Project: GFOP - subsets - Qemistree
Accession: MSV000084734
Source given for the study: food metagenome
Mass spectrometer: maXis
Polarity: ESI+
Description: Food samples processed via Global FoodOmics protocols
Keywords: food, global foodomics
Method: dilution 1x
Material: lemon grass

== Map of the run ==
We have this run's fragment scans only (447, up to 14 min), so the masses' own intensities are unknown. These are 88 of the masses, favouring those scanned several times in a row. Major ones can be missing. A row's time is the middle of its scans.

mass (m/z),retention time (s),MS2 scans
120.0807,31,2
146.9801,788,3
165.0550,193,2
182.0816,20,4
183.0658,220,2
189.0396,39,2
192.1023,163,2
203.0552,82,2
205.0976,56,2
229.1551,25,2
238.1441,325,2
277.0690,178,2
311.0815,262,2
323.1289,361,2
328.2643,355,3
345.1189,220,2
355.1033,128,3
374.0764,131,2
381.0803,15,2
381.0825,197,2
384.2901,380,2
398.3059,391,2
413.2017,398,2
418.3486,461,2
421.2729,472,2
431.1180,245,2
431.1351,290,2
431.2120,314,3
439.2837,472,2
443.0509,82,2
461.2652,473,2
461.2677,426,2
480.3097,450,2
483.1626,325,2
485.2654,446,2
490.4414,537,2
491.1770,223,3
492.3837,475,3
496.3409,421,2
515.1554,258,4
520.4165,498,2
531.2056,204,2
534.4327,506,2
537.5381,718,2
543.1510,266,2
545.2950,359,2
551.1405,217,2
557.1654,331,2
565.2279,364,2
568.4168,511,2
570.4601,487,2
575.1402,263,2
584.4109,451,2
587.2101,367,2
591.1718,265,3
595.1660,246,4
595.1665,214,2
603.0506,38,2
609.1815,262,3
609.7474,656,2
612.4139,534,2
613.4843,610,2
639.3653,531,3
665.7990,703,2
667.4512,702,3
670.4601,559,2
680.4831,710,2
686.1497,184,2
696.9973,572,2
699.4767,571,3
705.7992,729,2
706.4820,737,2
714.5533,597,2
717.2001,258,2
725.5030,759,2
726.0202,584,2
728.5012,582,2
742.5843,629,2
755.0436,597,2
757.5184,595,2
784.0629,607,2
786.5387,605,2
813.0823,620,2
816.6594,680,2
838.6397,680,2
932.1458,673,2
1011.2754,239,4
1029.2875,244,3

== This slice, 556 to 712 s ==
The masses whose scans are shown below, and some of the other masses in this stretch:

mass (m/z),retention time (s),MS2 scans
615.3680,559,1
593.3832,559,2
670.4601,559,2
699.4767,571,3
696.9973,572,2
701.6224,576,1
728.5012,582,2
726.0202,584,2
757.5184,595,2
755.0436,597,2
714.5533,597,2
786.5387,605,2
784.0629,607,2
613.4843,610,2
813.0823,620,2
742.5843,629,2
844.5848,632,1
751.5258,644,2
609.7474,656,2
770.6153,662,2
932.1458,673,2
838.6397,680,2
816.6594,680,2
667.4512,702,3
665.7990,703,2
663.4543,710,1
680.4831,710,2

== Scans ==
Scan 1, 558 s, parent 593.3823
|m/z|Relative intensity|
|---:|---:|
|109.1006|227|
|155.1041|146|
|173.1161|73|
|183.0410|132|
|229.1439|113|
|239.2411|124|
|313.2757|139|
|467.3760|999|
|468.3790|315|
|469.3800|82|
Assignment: Tentative composition C30H58O9P+. Another ion of the same compound would help confirm this.

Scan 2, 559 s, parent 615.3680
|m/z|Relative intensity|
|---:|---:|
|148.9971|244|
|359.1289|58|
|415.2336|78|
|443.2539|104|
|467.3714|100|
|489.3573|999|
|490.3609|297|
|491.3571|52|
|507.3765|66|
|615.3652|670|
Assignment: Likely formula C30H57O9P ([M+Na]+, ion C30H57NaO9P+). Confidence 0.79.
Peak assignments:
148.9971 C2H7NaO4P+
489.3573 C28H50NaO5+
615.3652 C30H57NaO9P+ precursor
Ranked candidates for C30H57O9P [M+Na]+:
CCCCCCCCCCCCCCCC(=O)OCC(COP(=O)(O)OCC)OC(=O)CCCCCCCC=O (in silico), p=20%
something else, p=80%

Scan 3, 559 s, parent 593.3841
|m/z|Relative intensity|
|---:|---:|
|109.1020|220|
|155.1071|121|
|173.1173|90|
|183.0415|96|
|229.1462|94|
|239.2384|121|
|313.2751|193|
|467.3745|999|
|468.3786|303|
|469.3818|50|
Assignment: Likely formula C30H57O9P ([M+H]+, ion C30H58O9P+). Confidence 0.83.
Peak assignments:
109.1020 C8H13+
155.1071 C9H15O2+
173.1173 C9H17O3+
183.0415 C5H12O5P+
313.2751 C19H37O3+
467.3745 C28H51O5+
Ranked candidates for C30H57O9P [M+H]+:
CCCCCCCCCCCCCCCC(=O)OCC(COP(=O)(O)OCC)OC(=O)CCCCCCCC=O (in silico), p=20%
something else, p=80%

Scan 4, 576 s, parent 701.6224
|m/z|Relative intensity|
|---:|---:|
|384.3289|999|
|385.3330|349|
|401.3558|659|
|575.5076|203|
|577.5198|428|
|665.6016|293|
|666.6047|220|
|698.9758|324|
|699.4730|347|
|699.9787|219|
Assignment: Tentative composition C44H81N2O4+. A better scan would help confirm this.

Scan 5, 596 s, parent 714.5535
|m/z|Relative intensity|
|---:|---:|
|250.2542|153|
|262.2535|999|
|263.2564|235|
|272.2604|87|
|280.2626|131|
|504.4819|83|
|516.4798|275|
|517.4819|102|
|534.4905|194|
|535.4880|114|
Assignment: Tentatively the lipid HexCer 34:2;O3 (C40H75NO9, [M+H]+). Confidence 0.53.
Peak assignments:
262.2535 C18H32N+
280.2626 C18H34NO+
516.4798 C34H62NO2+
534.4905 C34H64NO3+
535.4880 C38H63O+

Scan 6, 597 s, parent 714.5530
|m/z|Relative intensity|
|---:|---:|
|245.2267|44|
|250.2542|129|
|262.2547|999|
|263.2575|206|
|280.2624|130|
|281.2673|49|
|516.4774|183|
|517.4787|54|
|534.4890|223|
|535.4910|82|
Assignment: The ion is C40H76NO9+. Another ion of the same compound would help confirm this.

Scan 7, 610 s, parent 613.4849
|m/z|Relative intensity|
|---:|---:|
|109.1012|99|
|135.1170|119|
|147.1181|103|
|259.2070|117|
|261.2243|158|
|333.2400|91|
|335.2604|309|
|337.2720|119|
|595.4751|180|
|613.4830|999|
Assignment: The ion is C39H65O5+. A better scan would help confirm this.

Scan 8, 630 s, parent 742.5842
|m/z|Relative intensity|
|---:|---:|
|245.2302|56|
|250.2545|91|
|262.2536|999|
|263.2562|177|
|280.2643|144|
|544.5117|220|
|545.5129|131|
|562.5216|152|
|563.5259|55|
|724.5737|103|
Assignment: Likely formula C42H79NO9 ([M+H]+, ion C42H80NO9+). Confidence 0.99. Class: Sphingolipids.
Peak assignments:
262.2536 C18H32N+
280.2643 C18H34NO+
545.5129 C33H69O5+
562.5216 C36H68NO3+
724.5737 C42H78NO8+

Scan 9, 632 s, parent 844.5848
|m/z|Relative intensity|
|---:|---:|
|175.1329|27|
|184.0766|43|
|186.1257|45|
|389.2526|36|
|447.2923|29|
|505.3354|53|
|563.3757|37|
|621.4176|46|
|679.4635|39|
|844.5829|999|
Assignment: Tentative composition C47H84NNaO8P+. Confidence 0.86. Class: Glycerophospholipids. Another ion of the same compound would help confirm this.
Peak assignments:
175.1329 C9H19O3+
184.0766 C12H10NO+
186.1257 C11H17NNa+
563.3757 C32H54NO5P+•
621.4176 C35H60NO6P+•
844.5829 C47H84NNaO8P+ precursor

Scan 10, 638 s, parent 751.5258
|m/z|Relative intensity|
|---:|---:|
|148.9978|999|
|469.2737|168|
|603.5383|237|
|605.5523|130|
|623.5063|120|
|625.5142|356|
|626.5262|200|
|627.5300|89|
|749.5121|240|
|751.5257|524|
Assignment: Likely formula C41H77O8P ([M+Na]+, ion C41H77NaO8P+). Confidence 0.97. Class: Glycerophospholipids.
Peak assignments:
148.9978 C2H7NaO4P+
605.5523 C39H73O4+
626.5262 C39H71NaO4+•
751.5257 C41H77NaO8P+ precursor

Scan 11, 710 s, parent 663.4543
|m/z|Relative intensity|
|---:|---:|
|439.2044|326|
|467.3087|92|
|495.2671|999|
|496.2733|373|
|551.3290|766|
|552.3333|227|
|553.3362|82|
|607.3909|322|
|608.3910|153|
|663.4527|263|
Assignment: Putatively Tris(2,4-di-tert-butylphenyl)phosphate (C42H63O4P, [M+H]+): CC(C)(C)c1ccc(OP(=O)(Oc2ccc(C(C)(C)C)cc2C(C)(C)C)Oc2ccc(C(C)(C)C)cc2C(C)(C)C)c(C(C)(C)C)c1. Class: Organic acids and derivatives / Organic phosphoric acids and derivatives.
Peak assignments:
439.2044 C26H32O4P+
495.2671 C30H40O4P+
551.3290 C34H48O4P+
607.3909 C38H56O4P+
663.4527 C42H64O4P+ precursor

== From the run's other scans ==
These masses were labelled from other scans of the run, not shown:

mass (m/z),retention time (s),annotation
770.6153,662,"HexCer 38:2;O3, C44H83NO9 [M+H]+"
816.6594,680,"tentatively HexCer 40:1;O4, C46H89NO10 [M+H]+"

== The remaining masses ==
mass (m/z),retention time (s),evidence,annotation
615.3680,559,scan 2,probably C30H57O9P [M+Na]+
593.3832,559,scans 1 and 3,probably C30H57O9P [M+H]+
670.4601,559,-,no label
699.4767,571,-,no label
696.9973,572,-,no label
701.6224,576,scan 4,tentatively C44H81N2O4+
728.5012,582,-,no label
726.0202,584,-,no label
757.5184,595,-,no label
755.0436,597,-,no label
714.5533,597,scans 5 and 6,"tentatively HexCer 34:2;O3, C40H75NO9 [M+H]+"
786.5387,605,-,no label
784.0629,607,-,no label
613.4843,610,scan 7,probably C39H65O5+
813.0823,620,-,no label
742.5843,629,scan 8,probably C42H79NO9 [M+H]+
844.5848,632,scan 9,tentatively C47H84NNaO8P+
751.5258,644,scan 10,probably C41H77O8P [M+Na]+
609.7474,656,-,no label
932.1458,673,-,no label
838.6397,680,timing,probably [M+Na]+ of the molecule that gives 816.6594 (tentatively HexCer 40:1;O4)
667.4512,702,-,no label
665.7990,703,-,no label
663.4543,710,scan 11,"putatively Tris(2,4-di-tert-butylphenyl)phosphate, C42H63O4P [M+H]+, usually a lab contaminant"
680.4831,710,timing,"probably [M+NH4]+ of the molecule that gives 663.4543 (putatively Tris(2,4-di-tert-butylphenyl)phosphate), usually a lab contaminant"

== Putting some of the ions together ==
- At 680 s, 2 masses probably come from one molecule, tentatively HexCer 40:1;O4 (C46H89NO10): 816.6594 [M+H]+ and 838.6397 [M+Na]+.
- At 710 s, 2 masses probably come from one molecule, putatively Tris(2,4-di-tert-butylphenyl)phosphate (C42H63O4P), usually a lab contaminant: 663.4543 [M+H]+ and 680.4831 [M+NH4]+.